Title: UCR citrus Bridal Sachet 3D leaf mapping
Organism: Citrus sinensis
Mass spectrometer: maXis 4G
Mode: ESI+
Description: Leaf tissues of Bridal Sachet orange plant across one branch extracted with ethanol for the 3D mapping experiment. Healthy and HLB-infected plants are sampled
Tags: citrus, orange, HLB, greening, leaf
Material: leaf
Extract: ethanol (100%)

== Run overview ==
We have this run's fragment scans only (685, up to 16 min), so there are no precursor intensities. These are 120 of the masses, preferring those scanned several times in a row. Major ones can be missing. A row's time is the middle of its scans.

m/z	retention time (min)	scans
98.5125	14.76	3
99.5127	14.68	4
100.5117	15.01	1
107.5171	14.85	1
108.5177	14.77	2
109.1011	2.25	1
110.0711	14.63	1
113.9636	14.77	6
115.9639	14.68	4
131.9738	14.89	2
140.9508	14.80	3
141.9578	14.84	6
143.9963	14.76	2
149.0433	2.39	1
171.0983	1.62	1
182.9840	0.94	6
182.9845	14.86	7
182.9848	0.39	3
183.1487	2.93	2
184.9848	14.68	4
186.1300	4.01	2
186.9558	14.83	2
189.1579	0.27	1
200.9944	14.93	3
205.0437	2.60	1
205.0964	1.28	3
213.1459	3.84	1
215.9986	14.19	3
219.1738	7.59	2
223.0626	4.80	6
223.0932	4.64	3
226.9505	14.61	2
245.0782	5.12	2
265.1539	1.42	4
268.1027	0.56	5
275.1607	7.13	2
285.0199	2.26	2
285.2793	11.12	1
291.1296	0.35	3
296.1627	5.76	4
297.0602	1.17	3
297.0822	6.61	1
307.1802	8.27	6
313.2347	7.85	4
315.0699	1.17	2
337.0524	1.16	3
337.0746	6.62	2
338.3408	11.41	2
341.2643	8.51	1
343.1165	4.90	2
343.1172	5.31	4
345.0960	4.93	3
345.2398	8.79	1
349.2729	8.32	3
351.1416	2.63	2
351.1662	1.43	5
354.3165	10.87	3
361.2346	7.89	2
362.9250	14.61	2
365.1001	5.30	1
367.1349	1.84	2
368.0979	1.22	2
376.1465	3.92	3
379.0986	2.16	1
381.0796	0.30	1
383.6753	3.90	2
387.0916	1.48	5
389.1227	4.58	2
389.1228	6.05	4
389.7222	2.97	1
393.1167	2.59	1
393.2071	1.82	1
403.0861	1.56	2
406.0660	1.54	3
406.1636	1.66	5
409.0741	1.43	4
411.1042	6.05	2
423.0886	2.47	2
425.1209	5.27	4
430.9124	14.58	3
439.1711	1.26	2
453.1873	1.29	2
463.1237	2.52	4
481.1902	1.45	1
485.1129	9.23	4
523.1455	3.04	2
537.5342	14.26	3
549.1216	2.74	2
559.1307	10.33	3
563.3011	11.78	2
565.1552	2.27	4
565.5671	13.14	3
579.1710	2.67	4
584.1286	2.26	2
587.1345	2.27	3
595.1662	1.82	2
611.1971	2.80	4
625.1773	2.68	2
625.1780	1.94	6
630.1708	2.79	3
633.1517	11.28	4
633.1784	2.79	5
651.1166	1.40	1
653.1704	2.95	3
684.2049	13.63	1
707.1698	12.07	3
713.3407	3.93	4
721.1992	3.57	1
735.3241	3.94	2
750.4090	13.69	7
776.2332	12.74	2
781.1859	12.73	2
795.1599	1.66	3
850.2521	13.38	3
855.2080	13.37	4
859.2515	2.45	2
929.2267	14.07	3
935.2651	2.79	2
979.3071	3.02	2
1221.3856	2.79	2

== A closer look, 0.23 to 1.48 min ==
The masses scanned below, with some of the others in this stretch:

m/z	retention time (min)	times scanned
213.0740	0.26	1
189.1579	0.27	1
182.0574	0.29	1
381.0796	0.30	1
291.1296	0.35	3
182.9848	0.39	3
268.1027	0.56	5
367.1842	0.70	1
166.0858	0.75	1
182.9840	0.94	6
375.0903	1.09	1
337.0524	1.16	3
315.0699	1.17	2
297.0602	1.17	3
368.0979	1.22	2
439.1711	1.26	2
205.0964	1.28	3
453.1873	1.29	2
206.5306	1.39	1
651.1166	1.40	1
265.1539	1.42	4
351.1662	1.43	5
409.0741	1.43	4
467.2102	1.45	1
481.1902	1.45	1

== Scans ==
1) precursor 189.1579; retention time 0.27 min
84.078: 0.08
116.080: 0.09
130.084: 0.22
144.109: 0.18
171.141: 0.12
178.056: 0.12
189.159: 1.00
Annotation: Composition C9H21N2O2+; not identified further. This scan alone may not settle the call.

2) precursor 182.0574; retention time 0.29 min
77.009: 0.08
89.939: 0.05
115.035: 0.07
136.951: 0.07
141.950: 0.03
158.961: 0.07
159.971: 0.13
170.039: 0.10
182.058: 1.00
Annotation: Tentative composition C7H13KNO2+. Another ion of the same compound would help confirm this.

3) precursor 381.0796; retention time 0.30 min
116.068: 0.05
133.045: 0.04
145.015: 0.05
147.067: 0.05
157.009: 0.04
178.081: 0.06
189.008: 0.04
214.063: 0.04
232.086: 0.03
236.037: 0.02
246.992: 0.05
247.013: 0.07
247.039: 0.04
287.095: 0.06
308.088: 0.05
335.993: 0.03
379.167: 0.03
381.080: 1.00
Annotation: Tentative composition C12H22KO11+. Another ion of the same compound would help confirm this.

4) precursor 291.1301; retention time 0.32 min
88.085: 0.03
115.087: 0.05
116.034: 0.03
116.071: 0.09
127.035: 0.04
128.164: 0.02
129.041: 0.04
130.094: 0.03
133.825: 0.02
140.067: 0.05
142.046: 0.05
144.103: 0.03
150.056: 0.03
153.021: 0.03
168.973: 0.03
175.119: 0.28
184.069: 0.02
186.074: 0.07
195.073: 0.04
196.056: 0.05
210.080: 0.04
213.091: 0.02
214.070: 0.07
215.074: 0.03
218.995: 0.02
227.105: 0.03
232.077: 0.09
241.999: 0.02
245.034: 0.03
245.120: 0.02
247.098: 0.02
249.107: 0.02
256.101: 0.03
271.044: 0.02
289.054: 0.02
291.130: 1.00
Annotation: Ion C10H19N4O6+, likely [M+H]+ of C10H18N4O6; structure open. This scan alone may not settle the call.
Chance of each structure for C10H18N4O6 [M+H]+: NC(N)=NCCCC(NC(CC(=O)O)C(=O)O)C(=O)O: 0.18; Argininosuccinic acid, N=C(NCCCC(N)C(=O)O)NC(CC(=O)O)C(=O)O: 0.08; N2-(3-Carboxy-2-hydroxy-1-oxopropyl)arginine, N=C(N)NCCCC(NC(=O)C(O)CC(=O)O)C(=O)O: 0.04; N=C(N)NCCCC(NC(=O)CC(O)C(=O)O)C(=O)O: 0.03; something else: 0.67
Peak formulas, by exact mass: 115.087 C5H11N2O+; 116.034 C4H6NO3+; 116.071 C5H10NO2+; 150.056 C8H8NO2+; 175.119 C6H15N4O2+; 184.069 C7H10N3O3+; 196.056 C4H10N3O6+; 214.070 C9H12NO5+; 249.107 C9H17N2O6+; 291.130 precursor

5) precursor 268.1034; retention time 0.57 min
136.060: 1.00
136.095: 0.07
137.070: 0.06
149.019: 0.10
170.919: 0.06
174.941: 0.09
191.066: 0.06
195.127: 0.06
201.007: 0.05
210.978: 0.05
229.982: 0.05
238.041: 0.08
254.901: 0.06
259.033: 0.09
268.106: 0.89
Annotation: [M+H]+ of C10H13N5O4; a weak lead is Adenosine, Nc1ncnc2c1ncn2C1OC(CO)C(O)C1O or something close to it. This scan alone may not settle the call.
Chance of each structure for C10H13N5O4 [M+H]+: Adenosine, Nc1ncnc2c1ncn2C1OC(CO)C(O)C1O: 0.38; something else: 0.62
Peak formulas, by exact mass: 137.070 C7H9N2O+; 268.106 precursor

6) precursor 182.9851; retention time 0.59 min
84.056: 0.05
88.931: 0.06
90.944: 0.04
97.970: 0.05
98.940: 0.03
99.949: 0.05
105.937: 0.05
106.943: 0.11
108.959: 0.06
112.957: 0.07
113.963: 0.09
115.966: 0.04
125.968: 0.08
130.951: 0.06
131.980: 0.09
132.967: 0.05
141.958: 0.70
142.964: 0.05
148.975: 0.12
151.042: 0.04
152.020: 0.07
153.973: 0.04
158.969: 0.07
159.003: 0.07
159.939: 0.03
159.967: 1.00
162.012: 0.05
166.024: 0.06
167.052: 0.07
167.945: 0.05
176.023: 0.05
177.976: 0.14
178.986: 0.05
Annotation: Likely inorganic or metal-containing ion.

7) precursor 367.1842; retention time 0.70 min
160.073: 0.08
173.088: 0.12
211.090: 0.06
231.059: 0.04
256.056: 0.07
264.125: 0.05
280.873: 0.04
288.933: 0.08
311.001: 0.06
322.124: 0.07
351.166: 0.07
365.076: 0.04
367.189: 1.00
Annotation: Composition C18H27N2O6+; not identified further. This scan alone may not settle the call.

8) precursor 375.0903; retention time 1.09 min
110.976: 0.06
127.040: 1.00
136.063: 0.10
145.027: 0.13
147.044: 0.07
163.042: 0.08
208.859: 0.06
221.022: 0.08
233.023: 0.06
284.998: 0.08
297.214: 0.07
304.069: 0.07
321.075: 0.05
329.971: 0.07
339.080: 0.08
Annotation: Tentative composition C15H19O11+. This scan alone may not settle the call.

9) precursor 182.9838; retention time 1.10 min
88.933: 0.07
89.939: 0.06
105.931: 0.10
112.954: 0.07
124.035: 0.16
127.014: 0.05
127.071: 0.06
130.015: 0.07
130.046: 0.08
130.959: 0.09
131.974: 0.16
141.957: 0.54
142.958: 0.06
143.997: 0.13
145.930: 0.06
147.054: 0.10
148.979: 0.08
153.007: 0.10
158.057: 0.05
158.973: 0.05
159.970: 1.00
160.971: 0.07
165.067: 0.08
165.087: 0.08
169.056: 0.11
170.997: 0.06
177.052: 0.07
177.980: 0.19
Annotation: Likely inorganic or metal-containing ion. This scan alone may not settle the call.

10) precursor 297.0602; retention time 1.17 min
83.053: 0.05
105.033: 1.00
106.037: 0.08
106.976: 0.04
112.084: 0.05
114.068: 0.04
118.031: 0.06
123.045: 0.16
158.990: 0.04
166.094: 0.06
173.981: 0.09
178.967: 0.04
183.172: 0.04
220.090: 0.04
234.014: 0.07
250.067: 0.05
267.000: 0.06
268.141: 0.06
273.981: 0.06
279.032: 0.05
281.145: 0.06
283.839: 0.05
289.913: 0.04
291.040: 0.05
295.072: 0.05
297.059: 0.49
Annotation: Ion C13H13O8+, likely [M+H]+ of C13H12O8; structure open. This scan alone may not settle the call.
Chance of each structure for C13H12O8 [M+H]+: 2-(2-benzoyloxy-2-oxoethyl)-2-hydroxybutanedioic acid, O=C(O)CC(O)(CC(=O)OC(=O)c1ccccc1)C(=O)O: 0.08; 2-benzoyloxypropane-1,2,3-tricarboxylic acid, O=C(O)CC(CC(=O)O)(OC(=O)c1ccccc1)C(=O)O: 0.05; something else: 0.87
Peak formulas, by exact mass: 105.033 C7H5O+; 123.045 C7H7O2+; 297.059 precursor

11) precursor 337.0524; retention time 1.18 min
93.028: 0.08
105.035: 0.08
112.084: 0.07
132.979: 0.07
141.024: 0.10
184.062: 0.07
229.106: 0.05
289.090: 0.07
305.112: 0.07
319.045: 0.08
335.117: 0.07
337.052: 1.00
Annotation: Composition C13H14NaO9+; not identified further. Another ion of the same compound would help confirm this.

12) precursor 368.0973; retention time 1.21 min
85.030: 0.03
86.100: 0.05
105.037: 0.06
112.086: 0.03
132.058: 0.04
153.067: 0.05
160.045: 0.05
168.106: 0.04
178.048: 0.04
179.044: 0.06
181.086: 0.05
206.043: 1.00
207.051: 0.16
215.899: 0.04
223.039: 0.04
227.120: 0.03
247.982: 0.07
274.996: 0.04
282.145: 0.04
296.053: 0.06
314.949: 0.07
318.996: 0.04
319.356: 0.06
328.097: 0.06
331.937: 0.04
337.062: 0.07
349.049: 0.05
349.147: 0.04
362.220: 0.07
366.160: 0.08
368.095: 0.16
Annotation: Tentative composition C16H18NO9+. This scan alone may not settle the call.
Peak formulas, by exact mass: 178.048 C9H8NO3+; 181.086 C10H13O3+; 206.043 C10H8NO4+; 296.053 C16H10NO5+; 368.095 precursor

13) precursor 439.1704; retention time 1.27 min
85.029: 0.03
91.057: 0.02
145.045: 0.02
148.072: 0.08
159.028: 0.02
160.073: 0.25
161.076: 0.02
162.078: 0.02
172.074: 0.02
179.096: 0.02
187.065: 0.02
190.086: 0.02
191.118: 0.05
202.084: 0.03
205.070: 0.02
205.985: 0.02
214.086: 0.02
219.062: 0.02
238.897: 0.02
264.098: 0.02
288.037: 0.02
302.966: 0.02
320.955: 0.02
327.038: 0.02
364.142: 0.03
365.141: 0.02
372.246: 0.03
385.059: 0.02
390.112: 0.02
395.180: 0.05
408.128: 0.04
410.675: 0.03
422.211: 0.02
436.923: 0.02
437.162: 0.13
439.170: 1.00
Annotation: Ion C20H27N2O9+, likely [M+H]+ of C20H26N2O9; structure open. This scan alone may not settle the call.
Chance of each structure for C20H26N2O9 [M+H]+: CNCCc1c[nH]c2ccc(OC3OC(COC(=O)CC(=O)O)C(O)C(O)C3O)cc12 (in silico): 0.16; something else: 0.84
Peak formulas, by exact mass: 85.029 C4H5O2+; 159.028 C6H7O5+; 172.074 C11H10NO+; 190.086 C11H12NO2+; 191.118 C11H15N2O+; 202.084 C12H12NO2+; 205.070 C8H13O6+; 214.086 C13H12NO2+; 395.180 C19H27N2O7+; 408.128 C19H22NO9+

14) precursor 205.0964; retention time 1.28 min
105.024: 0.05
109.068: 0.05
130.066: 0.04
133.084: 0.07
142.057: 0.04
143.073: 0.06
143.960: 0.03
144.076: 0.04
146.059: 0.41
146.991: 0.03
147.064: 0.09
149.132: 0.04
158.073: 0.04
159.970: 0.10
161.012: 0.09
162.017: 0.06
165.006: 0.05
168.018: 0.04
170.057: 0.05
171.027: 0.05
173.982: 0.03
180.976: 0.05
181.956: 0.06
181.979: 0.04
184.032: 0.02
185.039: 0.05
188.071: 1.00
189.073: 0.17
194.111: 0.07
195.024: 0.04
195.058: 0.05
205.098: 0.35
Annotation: Likely Tryptophan, NC(Cc1c[nH]c2ccccc12)C(=O)O (C11H12N2O2, [M+H]+). This scan alone may not settle the call.
Chance of each structure for C11H12N2O2 [M+H]+: Tryptophan, NC(Cc1c[nH]c2ccccc12)C(=O)O: 0.87; something else: 0.13
Peak formulas, by exact mass: 146.059 C9H8NO+; 188.071 C11H10NO2+; 205.098 precursor

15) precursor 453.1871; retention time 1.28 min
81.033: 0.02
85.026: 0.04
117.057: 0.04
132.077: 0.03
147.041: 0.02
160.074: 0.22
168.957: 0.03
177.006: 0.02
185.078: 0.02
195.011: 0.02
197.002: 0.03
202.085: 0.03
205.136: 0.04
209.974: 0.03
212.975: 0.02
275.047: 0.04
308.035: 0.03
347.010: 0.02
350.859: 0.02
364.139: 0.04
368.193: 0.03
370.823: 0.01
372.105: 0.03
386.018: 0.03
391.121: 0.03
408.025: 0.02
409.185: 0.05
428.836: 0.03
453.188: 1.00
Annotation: Ion C21H29N2O9+, likely [M+H]+ of C21H28N2O9; structure open. This scan alone may not settle the call.
Chance of each structure for C21H28N2O9 [M+H]+: CN(C)CCc1c[nH]c2ccc(OC3OC(COC(=O)CC(=O)O)C(O)C(O)C3O)cc12 (in silico): 0.10; CN(C)CCc1c[nH]c2cccc(OC3OC(COC(=O)CC(=O)O)C(O)C(O)C3O)c12 (in silico): 0.05; something else: 0.85
Peak formulas, by exact mass: 81.033 C5H5O+; 147.041 C4H7N2O4+; 160.074 C10H10NO+; 195.011 C5H7O8+; 197.002 C3H5N2O8+; 202.085 C12H12NO2+; 364.139 C18H22NO7+; 372.105 C19H18NO7+; 453.188 precursor

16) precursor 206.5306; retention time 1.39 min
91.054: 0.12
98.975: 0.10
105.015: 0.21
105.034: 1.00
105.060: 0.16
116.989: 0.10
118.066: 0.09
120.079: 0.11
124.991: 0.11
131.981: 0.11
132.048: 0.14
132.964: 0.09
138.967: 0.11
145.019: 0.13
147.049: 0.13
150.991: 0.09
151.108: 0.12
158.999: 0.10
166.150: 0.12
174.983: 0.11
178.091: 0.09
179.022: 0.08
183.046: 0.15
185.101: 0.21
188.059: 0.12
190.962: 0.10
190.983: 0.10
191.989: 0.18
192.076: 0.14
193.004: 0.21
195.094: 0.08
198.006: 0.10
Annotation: No confident match or formula.

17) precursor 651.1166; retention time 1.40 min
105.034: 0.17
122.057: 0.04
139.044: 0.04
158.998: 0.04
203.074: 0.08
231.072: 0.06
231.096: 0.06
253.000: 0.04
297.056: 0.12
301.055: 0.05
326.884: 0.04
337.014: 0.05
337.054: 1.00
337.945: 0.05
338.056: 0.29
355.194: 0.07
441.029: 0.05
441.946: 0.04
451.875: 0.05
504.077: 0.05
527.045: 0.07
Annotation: Tentative composition C26H28NaO18+. This scan alone may not settle the call.
Peak formulas, by exact mass: 105.034 C7H5O+; 231.072 C6H15O9+; 231.096 C12H16NaO3+; 527.045 C24H15O14+

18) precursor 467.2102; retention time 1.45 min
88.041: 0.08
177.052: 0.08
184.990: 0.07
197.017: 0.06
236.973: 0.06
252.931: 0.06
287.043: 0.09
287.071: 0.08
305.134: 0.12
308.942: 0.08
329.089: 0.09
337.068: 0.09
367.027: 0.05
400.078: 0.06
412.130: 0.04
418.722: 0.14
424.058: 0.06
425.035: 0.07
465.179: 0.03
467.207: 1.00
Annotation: Composition C18H36NaO12+; not identified further. Another ion of the same compound would help confirm this.

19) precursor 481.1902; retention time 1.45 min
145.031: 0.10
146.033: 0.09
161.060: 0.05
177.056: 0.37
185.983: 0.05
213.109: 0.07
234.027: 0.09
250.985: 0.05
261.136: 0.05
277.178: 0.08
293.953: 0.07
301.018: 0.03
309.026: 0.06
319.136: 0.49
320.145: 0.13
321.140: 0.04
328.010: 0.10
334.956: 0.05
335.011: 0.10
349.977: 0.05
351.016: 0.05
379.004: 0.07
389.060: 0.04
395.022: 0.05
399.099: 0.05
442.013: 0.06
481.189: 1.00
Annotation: Tentative composition C18H34NaO13+. Another ion of the same compound would help confirm this.

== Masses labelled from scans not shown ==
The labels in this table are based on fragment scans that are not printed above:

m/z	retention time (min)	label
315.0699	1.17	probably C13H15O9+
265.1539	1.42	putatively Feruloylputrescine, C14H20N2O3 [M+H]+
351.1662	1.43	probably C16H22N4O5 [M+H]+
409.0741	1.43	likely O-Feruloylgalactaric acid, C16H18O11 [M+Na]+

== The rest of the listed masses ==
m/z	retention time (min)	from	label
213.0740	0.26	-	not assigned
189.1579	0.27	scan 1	probably C9H21N2O2+
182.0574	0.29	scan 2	tentatively C7H13KNO2+
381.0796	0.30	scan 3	tentatively C12H22KO11+
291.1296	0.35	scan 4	probably C10H18N4O6 [M+H]+
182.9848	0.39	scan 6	probably an inorganic or metal-containing ion
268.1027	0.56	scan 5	tentatively Adenosine or an isomer, C10H13N5O4 [M+H]+
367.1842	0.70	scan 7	probably C18H27N2O6+
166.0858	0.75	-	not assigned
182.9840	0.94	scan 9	probably an inorganic or metal-containing ion
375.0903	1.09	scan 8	tentatively C15H19O11+
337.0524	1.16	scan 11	probably C13H14NaO9+
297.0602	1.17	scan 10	probably C13H12O8 [M+H]+
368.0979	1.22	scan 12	tentatively C16H18NO9+
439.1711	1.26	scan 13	probably C20H26N2O9 [M+H]+
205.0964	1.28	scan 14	likely Tryptophan, C11H12N2O2 [M+H]+
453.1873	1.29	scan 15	probably C21H28N2O9 [M+H]+
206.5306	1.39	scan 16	not assigned
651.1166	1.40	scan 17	tentatively C26H28NaO18+
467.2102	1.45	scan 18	probably C18H36NaO12+
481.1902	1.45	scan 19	tentatively C18H34NaO13+